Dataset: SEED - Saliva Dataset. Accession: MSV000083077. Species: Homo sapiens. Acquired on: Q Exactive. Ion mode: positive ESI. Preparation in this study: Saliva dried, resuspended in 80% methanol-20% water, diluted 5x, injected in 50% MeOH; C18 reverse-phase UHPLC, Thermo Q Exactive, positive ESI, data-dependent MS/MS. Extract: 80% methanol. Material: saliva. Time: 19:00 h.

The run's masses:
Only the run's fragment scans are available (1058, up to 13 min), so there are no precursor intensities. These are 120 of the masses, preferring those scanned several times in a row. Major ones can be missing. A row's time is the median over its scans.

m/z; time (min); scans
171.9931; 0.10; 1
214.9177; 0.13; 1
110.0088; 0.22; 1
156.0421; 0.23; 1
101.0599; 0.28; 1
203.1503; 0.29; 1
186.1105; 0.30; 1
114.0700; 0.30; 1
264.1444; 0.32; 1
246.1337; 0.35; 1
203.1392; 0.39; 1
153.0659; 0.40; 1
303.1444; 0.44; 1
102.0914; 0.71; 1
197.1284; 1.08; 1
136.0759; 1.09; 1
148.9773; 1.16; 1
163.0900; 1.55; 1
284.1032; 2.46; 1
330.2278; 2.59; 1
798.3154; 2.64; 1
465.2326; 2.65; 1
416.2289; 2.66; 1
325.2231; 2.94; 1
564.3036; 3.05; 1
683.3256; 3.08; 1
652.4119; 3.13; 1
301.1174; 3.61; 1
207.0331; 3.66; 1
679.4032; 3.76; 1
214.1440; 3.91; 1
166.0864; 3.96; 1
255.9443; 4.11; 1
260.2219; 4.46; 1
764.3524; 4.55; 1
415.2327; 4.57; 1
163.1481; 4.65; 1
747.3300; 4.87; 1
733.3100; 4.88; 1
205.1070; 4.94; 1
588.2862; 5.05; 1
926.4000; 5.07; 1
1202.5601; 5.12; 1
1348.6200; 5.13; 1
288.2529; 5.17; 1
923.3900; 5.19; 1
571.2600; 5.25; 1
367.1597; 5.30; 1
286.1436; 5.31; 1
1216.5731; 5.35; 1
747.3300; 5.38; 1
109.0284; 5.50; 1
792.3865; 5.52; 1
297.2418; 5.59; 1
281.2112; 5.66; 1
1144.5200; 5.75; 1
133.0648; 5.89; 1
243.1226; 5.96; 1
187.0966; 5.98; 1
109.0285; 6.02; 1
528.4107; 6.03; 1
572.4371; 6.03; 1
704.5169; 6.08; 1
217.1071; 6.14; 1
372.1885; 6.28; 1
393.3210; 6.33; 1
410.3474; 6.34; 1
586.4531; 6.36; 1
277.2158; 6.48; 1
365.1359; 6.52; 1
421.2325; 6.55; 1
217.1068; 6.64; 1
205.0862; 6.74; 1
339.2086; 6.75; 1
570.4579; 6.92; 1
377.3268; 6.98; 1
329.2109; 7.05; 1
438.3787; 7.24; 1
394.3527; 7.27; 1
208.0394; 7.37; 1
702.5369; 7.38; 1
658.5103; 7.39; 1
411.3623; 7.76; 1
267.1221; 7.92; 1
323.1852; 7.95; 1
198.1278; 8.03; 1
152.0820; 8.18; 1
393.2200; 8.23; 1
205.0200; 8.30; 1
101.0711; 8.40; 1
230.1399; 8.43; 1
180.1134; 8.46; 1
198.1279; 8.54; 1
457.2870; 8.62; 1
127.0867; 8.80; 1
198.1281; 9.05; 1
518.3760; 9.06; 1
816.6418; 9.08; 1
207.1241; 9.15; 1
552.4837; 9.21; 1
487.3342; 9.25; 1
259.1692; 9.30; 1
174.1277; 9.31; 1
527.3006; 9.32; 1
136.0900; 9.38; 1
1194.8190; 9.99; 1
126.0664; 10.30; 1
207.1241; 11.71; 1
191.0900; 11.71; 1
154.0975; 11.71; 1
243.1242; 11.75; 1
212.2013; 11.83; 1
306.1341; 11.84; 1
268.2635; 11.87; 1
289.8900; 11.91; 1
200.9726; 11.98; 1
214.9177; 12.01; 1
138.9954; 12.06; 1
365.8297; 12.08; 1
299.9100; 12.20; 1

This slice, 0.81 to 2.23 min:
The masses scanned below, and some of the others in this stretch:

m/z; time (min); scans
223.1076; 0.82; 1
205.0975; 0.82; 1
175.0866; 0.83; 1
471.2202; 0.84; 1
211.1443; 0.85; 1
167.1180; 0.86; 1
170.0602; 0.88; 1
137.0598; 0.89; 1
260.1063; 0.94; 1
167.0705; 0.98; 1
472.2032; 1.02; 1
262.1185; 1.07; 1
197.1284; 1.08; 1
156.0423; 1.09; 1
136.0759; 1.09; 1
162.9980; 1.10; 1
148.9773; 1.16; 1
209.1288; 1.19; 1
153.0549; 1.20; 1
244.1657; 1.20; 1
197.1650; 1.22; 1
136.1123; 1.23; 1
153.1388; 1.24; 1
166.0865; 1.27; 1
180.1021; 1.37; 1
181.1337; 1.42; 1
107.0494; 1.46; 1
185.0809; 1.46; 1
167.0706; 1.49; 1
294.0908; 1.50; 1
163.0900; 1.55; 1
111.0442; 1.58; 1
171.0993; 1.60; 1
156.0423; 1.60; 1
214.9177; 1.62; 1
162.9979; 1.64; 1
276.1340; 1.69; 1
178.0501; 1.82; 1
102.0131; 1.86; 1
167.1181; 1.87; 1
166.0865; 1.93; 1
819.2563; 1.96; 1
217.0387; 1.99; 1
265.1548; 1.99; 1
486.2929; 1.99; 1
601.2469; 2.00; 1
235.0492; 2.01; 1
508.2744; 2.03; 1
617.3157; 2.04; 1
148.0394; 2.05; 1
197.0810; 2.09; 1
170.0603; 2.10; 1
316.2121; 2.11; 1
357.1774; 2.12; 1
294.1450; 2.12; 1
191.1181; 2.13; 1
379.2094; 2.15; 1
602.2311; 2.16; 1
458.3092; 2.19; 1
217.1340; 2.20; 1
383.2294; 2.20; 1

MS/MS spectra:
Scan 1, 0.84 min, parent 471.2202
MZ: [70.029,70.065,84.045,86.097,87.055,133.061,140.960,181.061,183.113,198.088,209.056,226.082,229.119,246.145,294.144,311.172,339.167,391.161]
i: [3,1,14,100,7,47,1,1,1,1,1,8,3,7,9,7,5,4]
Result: Ion C19H31N6O8+, likely [M+H]+ of C19H30N6O8; structure open. Estimated probability 0.99. Class: Polypeptides.
Structure candidates for C19H30N6O8 [M+H]+, most likely first:
  CC(C)CC(NC(=O)C(CC(N)=O)NC(=O)C1CCC(=O)N1)C(=O)NC(CC(N)=O)C(=O)O (in silico) 20%
  other 80%
Assigned peaks:
  m/z 391.161 C18H23N4O6+
  m/z 339.167 C15H23N4O5+
  m/z 246.145 C10H20N3O4+
  m/z 226.082 C9H12N3O4+
  m/z 133.061 C4H9N2O3+
  m/z 87.055 C3H7N2O+
  m/z 86.097 C5H12N+
  m/z 84.045 C4H6NO+

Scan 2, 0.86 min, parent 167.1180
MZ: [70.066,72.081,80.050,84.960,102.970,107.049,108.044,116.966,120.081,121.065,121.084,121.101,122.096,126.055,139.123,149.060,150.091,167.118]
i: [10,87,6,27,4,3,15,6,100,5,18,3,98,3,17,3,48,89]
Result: The ion is C9H15N2O+. Estimated probability 0.98.
Structure candidates for C9H14N2O [M+H]+, most likely first:
  NCCCCn1cccc1C=O (in silico) 12%
  NCCCCc1ccc(C=O)[nH]1 (in silico) 4%
  other 84%
Assigned peaks:
  m/z 167.118 C9H15N2O+ precursor
  m/z 150.091 C9H12NO+ (NH3 lost)
  m/z 139.123 C8H15N2+ (CO lost)
  m/z 122.096 C8H12N+ (CH3NO lost)
  m/z 121.065 C8H9O+ (CH6N2 lost)
  m/z 120.081 C8H10N+ (CH5NO lost)
  m/z 108.044 C6H6NO+ (C3H9N lost)
  m/z 80.050 C5H6N+ (C4H9NO lost)
  m/z 72.081 C4H10N+ (C5H5NO lost)
  m/z 70.066 C4H8N+ (C5H7NO lost)

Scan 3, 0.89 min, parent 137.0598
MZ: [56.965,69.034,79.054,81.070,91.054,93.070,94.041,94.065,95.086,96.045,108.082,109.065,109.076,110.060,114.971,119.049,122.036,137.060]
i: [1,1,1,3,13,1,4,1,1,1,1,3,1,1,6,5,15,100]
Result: The ion is C8H9O2+. Estimated probability 1.00.
Assigned peaks:
  m/z 137.060 C8H9O2+ precursor
  m/z 122.036 C7H6O2+•
  m/z 119.049 C8H7O+ (H2O lost)
  m/z 109.065 C7H9O+ (CO lost)
  m/z 94.041 C6H6O+•
  m/z 93.070 C7H9+ (CO2 lost)
  m/z 91.054 C7H7+ (CH2O2 lost)
  m/z 81.070 C6H9+ (C2O2 lost)
  m/z 79.054 C6H7+ (C2H2O2 lost)

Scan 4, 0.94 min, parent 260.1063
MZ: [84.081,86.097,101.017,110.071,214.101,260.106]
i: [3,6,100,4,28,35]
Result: C10H18N3O3S+ fits the precursor's mass; [M+H]+ of C10H17N3O3S. Structure not assigned.
Assigned peaks:
  m/z 260.106 C10H18N3O3S+ precursor
  m/z 214.101 C9H16N3OS+ (CH2O2 lost)
  m/z 110.071 C5H8N3+
  m/z 101.017 C3H5N2S+
  m/z 86.097 C5H12N+

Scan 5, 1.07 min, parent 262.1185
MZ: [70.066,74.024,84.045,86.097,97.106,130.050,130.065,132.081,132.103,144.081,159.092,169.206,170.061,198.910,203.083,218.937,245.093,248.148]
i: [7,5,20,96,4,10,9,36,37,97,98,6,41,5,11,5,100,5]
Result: Tentative: Trp-gly (C13H15N3O3, [M+H]+), NC(Cc1c[nH]c2ccccc12)C(=O)NCC(=O)O, or a close isomer. Compound class: Organic acids and derivatives > Carboxylic acids and derivatives.
Assigned peaks:
  m/z 245.093 C13H13N2O3+ (NH3 lost)
  m/z 203.083 C11H11N2O2+ (C2H5NO lost)
  m/z 170.061 C11H8NO+ (C2H8N2O2 lost)
  m/z 159.092 C10H11N2+
  m/z 144.081 C10H10N+
  m/z 132.081 C9H10N+
  m/z 130.065 C9H8N+
  m/z 74.024 C2H4NO2+

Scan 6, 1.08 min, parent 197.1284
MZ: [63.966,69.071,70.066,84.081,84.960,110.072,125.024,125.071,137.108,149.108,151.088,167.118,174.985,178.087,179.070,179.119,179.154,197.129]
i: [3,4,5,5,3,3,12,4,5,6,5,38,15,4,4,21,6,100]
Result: The ion is C10H17N2O2+. Estimated probability 0.98.
Assigned peaks:
  m/z 197.129 C10H17N2O2+ precursor
  m/z 179.119 C10H15N2O+ (H2O lost)
  m/z 167.118 C9H15N2O+ (CH2O lost)
  m/z 149.108 C9H13N2+ (CH4O2 lost)
  m/z 137.108 C8H13N2+ (C2H4O2 lost)
  m/z 125.071 C6H9N2O+ (C4H8O lost)
  m/z 84.081 C5H10N+
  m/z 70.066 C4H8N+
  m/z 69.071 C5H9+

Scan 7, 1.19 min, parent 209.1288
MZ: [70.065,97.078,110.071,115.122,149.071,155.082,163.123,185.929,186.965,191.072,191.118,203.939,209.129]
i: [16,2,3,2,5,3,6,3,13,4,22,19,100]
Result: The ion is C11H17N2O2+. Estimated probability 0.95.
Assigned peaks:
  m/z 209.129 C11H17N2O2+ precursor
  m/z 191.118 C11H15N2O+ (H2O lost)
  m/z 163.123 C10H15N2+ (CH2O2 lost)
  m/z 155.082 C7H11N2O2+ (C4H6 lost)
  m/z 149.071 C8H9N2O+ (C3H8O lost)
  m/z 70.065 C4H8N+

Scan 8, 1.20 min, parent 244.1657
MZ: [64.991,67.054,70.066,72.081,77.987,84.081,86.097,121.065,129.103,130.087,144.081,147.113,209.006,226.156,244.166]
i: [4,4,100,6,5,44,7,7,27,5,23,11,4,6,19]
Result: Ion C11H22N3O3+, likely [M+H]+ of C11H21N3O3; structure open. Estimated probability 0.93. Class: Carboxylic acids and derivatives.
Structure candidates for C11H21N3O3 [M+H]+, most likely first:
  prolyllysine, NCCCCC(NC(=O)C1CCCN1)C(=O)O 39%
  other 61%
Assigned peaks:
  m/z 244.166 C11H22N3O3+ precursor
  m/z 226.156 C11H20N3O2+ (H2O lost)
  m/z 147.113 C6H15N2O2+ (C5H7NO lost)
  m/z 144.081 C10H10N+
  m/z 130.087 C6H12NO2+
  m/z 129.103 C6H13N2O+
  m/z 121.065 C8H9O+
  m/z 86.097 C5H12N+
  m/z 84.081 C5H10N+
  m/z 72.081 C4H10N+
  m/z 70.066 C4H8N+

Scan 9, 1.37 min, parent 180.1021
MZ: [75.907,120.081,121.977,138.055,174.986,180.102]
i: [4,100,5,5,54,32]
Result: Ion C10H14NO2+, likely [M+H]+ of C10H13NO2; structure open. Estimated probability 0.98.
Structure candidates for C10H13NO2 [M+H]+, most likely first:
  Methyl l-phenylalaninate, COC(=O)C(N)Cc1ccccc1 15%
  other 85%
Assigned peaks:
  m/z 180.102 C10H14NO2+ precursor
  m/z 138.055 C7H8NO2+ (C3H6 lost)
  m/z 120.081 C8H10N+ (C2H4O2 lost)

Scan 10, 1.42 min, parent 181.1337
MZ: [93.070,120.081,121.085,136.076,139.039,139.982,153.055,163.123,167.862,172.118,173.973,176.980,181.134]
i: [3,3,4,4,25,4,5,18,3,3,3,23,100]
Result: Tentative composition C10H17N2O+.

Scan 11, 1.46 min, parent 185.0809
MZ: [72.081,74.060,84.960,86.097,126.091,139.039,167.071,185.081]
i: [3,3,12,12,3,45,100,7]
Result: Precursor loses H2O to 167.071, C2H6O to 139.039. By mass alone: 139.039 C7H7O3+. No confident formula. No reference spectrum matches.

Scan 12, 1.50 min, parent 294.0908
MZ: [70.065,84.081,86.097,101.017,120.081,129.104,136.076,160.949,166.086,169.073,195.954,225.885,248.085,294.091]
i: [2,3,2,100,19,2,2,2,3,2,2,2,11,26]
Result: Ion C13H16N3O3S+, likely [M+H]+ of C13H15N3O3S; structure open. Estimated probability 0.76.
Structure candidates for C13H15N3O3S [M+H]+, most likely first:
  NC1=NC(C(=O)NC(Cc2ccccc2)C(=O)O)CS1 (in silico) 21%
  other 79%
Assigned peaks:
  m/z 294.091 C13H16N3O3S+ precursor
  m/z 248.085 C12H14N3OS+ (CH2O2 lost)
  m/z 120.081 C8H10N+
  m/z 101.017 C3H5N2S+

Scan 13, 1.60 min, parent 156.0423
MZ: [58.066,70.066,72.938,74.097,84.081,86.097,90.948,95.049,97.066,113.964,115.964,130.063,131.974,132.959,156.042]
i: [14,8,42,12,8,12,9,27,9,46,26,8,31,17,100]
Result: Tentative composition C5H11KNO2+. This ion alone may not settle the call. Much of the strong signal is not assigned to this ion.

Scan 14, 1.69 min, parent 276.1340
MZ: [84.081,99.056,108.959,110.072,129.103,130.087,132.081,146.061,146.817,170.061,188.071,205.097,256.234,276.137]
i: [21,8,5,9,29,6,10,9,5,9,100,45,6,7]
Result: [M+H]+ of C14H17N3O3; a weak lead is Alanyl-tryptophan, CC(N)C(=O)NC(Cc1c[nH]c2ccccc12)C(=O)O or something close to it. Estimated probability 0.70. Class: Carboxylic acids and derivatives.
Assigned peaks:
  m/z 276.137 C14H18N3O3+ precursor
  m/z 205.097 C11H13N2O2+ (C3H5NO lost)
  m/z 188.071 C11H10NO2+ (C3H8N2O lost)
  m/z 170.061 C11H8NO+
  m/z 146.061 C9H8NO+
  m/z 132.081 C9H10N+
  m/z 130.087 C6H12NO2+
  m/z 129.103 C6H13N2O+
  m/z 110.072 C5H8N3+
  m/z 99.056 C4H7N2O+
  m/z 84.081 C5H10N+

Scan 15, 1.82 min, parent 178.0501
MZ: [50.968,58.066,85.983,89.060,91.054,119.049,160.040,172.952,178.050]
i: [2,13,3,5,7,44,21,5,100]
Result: The ion is C9H8NO3+. Estimated probability 1.00.
Assigned peaks:
  m/z 178.050 C9H8NO3+ precursor
  m/z 160.040 C9H6NO2+ (H2O lost)
  m/z 119.049 C8H7O+ (CHNO2 lost)
  m/z 91.054 C7H7+ (C2HNO3 lost)

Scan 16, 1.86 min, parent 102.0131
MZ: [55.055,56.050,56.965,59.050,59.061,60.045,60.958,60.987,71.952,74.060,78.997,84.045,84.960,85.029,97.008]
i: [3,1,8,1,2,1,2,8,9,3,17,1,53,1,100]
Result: Reads as inorganic or metal-containing ion. Estimated probability 0.80.

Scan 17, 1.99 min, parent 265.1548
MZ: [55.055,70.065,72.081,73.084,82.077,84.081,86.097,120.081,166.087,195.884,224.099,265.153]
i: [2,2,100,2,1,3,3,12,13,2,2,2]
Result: C14H20N2O3, seen as [M+H]+. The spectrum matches Valylphenylalanine, CC(C)C(N)C(=O)NC(Cc1ccccc1)C(=O)O (MSI level 2). Belongs to Organic acids and derivatives / Carboxylic acids and derivatives.
Assigned peaks:
  m/z 265.153 C14H21N2O3+ precursor
  m/z 166.087 C9H12NO2+ from *NC(Cc1ccccc1)C(=O)O
  m/z 120.081 C8H10N+ phenylalanine immonium
  m/z 86.097 C5H12N+
  m/z 84.081 C5H10N+
  m/z 72.081 C4H10N+ valine immonium
  m/z 70.065 C4H8N+
  m/z 55.055 C4H7+

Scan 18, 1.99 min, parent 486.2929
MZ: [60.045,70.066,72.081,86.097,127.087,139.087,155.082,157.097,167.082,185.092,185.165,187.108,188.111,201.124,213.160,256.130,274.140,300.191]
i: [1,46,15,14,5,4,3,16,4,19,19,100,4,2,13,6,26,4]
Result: Ion C22H40N5O7+, likely [M+H]+ of C22H39N5O7; structure open. Estimated probability 1.00. Class: Polypeptides.
Structure candidates for C22H39N5O7 [M+H]+, most likely first:
  CC(C)CC(NC(=O)C(N)C(C)C)C(=O)NC(CO)C(=O)N1CCCC1C(=O)NC(C)C(=O)O 11%
  CCC(C)C(NC(=O)C(N)C(C)C)C(=O)NC(CO)C(=O)N1CCCC1C(=O)NC(C)C(=O)O (in silico) 3%
  other 86%
Assigned peaks:
  m/z 300.191 C14H26N3O4+
  m/z 274.140 C11H20N3O5+
  m/z 256.130 C11H18N3O4+
  m/z 213.160 C11H21N2O2+
  m/z 187.108 C8H15N2O3+
  m/z 185.165 C10H21N2O+
  m/z 185.092 C8H13N2O3+
  m/z 157.097 C7H13N2O2+
  m/z 139.087 C7H11N2O+
  m/z 127.087 C6H11N2O+
  m/z 86.097 C5H12N+
  m/z 72.081 C4H10N+
  m/z 70.066 C4H8N+

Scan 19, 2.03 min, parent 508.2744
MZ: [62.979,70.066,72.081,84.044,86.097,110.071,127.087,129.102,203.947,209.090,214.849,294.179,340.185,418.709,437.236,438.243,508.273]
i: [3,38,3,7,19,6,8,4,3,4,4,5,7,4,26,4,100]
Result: Elutes with scan 18, and the two masses fit one molecule, C22H39N5O7, as [M+H]+ there and [M+Na]+ here. So this ion is probably C22H39N5NaO7+.
Assigned peaks:
  m/z 508.273 C22H39N5NaO7+ precursor
  m/z 340.185 C14H27N3NaO5+
  m/z 209.090 C8H14N2NaO3+
  m/z 129.102 C6H13N2O+
  m/z 127.087 C6H11N2O+
  m/z 110.071 C5H8N3+
  m/z 86.097 C5H12N+
  m/z 84.044 C4H6NO+
  m/z 72.081 C4H10N+
  m/z 70.066 C4H8N+

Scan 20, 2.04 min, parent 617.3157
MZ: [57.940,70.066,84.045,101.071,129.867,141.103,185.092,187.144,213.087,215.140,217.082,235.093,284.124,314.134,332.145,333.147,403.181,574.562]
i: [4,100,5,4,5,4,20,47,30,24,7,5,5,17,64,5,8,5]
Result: By mass alone: 84.045 C4H6NO+, 70.066 C4H8N+. No confident formula. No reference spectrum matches.

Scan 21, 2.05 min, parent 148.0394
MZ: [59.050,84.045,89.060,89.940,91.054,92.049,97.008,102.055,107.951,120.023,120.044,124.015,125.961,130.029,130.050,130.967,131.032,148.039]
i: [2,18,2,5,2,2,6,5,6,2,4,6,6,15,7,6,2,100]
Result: Ion C8H6NO2+, likely [M+H]+ of C8H5NO2; structure open.

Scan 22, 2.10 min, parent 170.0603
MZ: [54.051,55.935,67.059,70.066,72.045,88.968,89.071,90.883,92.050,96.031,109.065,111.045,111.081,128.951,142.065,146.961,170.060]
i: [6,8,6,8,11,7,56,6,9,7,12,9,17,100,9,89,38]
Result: The ion is C11H8NO+. Much of the strong signal is not assigned to this ion.

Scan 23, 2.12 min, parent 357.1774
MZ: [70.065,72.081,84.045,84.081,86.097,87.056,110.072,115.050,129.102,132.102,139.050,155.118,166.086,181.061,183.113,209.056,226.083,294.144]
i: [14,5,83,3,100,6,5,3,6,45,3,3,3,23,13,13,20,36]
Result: Ion C15H25N4O6+, likely [M+H]+ of C15H24N4O6; structure open. Estimated probability 0.99.
Assigned peaks:
  m/z 294.144 C14H20N3O4+ (CH5NO2 lost)
  m/z 226.083 C9H12N3O4+
  m/z 209.056 C9H9N2O4+
  m/z 183.113 C9H15N2O2+
  m/z 181.061 C8H9N2O3+
  m/z 132.102 C6H14NO2+
  m/z 129.102 C6H13N2O+
  m/z 110.072 C5H8N3+
  m/z 87.056 C3H7N2O+
  m/z 86.097 C5H12N+
  m/z 84.045 C4H6NO+
  m/z 72.081 C4H10N+
  m/z 70.065 C4H8N+

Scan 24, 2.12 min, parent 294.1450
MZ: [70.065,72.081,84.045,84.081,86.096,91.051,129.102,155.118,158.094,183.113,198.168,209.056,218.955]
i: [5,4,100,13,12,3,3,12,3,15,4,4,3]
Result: The ion is C14H20N3O4+. Estimated probability 0.99.
Assigned peaks:
  m/z 209.056 C9H9N2O4+ (C5H11N lost)
  m/z 183.113 C9H15N2O2+
  m/z 155.118 C8H15N2O+
  m/z 86.096 C5H12N+
  m/z 84.081 C5H10N+
  m/z 84.045 C4H6NO+
  m/z 72.081 C4H10N+
  m/z 70.065 C4H8N+

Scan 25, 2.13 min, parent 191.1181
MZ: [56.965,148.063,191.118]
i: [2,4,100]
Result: Tentative composition C11H15N2O+. This ion alone may not settle the call. Estimated probability 0.66.
Assigned peaks:
  m/z 191.118 C11H15N2O+ precursor
  m/z 148.063 C8H8N2O+•

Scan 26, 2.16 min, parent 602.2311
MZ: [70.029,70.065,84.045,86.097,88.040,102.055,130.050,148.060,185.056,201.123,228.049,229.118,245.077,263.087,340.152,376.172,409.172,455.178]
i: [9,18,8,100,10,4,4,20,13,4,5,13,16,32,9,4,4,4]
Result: Ion C24H36N5O13+, likely [M+H]+ of C24H35N5O13; structure open. Estimated probability 0.97. Class: Polypeptides.
Assigned peaks:
  m/z 263.087 C9H15N2O7+
  m/z 245.077 C9H13N2O6+
  m/z 229.118 C10H17N2O4+
  m/z 185.056 C7H9N2O4+
  m/z 148.060 C5H10NO4+
  m/z 130.050 C5H8NO3+
  m/z 88.040 C3H6NO2+
  m/z 86.097 C5H12N+
  m/z 84.045 C4H6NO+
  m/z 70.065 C4H8N+
  m/z 70.029 C3H4NO+

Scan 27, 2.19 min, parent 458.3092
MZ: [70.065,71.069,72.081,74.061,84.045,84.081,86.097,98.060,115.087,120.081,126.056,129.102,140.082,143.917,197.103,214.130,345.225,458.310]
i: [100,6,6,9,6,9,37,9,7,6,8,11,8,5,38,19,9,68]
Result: Tentative composition C20H40N7O5+. This spectrum alone may not be enough to confirm it. Estimated probability 0.66.
Assigned peaks:
  m/z 458.310 C20H40N7O5+ precursor
  m/z 345.225 C14H29N6O4+
  m/z 214.130 C8H16N5O2+
  m/z 197.103 C8H13N4O2+
  m/z 140.082 C6H10N3O+
  m/z 129.102 C6H13N2O+
  m/z 126.056 C6H8NO2+
  m/z 120.081 C8H10N+
  m/z 115.087 C5H11N2O+
  m/z 98.060 C5H8NO+
  m/z 86.097 C5H12N+
  m/z 84.081 C5H10N+
  m/z 84.045 C4H6NO+
  m/z 74.061 C3H8NO+
  m/z 72.081 C4H10N+
  m/z 70.065 C4H8N+

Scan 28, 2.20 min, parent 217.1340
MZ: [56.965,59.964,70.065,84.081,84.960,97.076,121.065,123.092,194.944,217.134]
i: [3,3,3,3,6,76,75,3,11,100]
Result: The ion is C13H17N2O+. Estimated probability 0.98.
Assigned peaks:
  m/z 217.134 C13H17N2O+ precursor
  m/z 121.065 C8H9O+ (C5H8N2 lost)
  m/z 97.076 C5H9N2+
  m/z 84.081 C5H10N+
  m/z 70.065 C4H8N+

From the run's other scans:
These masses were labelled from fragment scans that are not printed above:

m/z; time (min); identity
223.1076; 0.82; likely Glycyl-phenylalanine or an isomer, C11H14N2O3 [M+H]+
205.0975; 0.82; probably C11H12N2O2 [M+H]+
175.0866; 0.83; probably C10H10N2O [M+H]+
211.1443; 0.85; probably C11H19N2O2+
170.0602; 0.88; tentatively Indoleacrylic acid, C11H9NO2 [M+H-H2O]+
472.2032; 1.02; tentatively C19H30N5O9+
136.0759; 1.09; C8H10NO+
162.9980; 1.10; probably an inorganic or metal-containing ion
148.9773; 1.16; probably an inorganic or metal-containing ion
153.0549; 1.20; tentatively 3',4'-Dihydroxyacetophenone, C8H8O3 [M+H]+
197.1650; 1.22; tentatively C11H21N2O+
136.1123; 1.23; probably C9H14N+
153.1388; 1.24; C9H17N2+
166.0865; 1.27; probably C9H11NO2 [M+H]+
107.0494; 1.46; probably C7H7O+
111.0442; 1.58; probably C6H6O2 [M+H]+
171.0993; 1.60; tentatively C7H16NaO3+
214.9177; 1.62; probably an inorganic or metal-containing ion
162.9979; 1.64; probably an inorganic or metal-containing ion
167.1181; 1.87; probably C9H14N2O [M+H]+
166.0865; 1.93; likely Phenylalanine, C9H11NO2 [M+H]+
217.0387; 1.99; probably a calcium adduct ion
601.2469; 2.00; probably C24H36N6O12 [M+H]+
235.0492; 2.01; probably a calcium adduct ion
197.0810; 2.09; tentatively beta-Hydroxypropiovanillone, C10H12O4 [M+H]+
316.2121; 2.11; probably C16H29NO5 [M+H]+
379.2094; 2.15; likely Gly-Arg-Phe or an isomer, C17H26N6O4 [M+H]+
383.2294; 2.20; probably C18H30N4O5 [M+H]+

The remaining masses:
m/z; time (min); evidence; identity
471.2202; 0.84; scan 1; probably C19H30N6O8 [M+H]+
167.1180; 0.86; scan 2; C9H15N2O+
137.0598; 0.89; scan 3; C8H9O2+
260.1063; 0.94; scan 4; probably C10H17N3O3S [M+H]+
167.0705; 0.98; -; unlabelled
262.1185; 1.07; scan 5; tentatively Trp-gly or an isomer, C13H15N3O3 [M+H]+
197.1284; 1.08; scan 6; C10H17N2O2+
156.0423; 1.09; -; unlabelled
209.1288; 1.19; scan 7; C11H17N2O2+
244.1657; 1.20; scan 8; probably C11H21N3O3 [M+H]+
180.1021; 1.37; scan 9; probably C10H13NO2 [M+H]+
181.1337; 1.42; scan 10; tentatively C10H17N2O+
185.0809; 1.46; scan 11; unlabelled
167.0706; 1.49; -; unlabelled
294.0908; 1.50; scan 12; probably C13H15N3O3S [M+H]+
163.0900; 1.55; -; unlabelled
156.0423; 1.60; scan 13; tentatively C5H11KNO2+ (the spectrum may be mixed)
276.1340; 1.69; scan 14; tentatively Alanyl-tryptophan or an isomer, C14H17N3O3 [M+H]+
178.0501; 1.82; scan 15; C9H8NO3+
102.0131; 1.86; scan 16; probably an inorganic or metal-containing ion
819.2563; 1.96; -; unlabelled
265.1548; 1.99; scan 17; putatively Valylphenylalanine, C14H20N2O3 [M+H]+
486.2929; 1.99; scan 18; probably C22H39N5O7 [M+H]+
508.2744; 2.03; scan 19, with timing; probably [M+Na]+ of the molecule that gives 486.2929 (C22H39N5O7)
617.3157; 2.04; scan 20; unlabelled
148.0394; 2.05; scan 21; probably C8H5NO2 [M+H]+
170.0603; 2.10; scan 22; probably C11H8NO+ (the spectrum may be mixed)
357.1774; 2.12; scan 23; probably C15H24N4O6 [M+H]+
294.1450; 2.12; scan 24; C14H20N3O4+
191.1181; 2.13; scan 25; tentatively C11H15N2O+
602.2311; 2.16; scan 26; probably C24H35N5O13 [M+H]+
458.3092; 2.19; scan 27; tentatively C20H40N7O5+
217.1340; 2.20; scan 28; C13H17N2O+

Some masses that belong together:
- At 1.99 min, 2 masses probably come from one molecule, C22H39N5O7: 486.2929 [M+H]+ and 508.2744 [M+Na]+.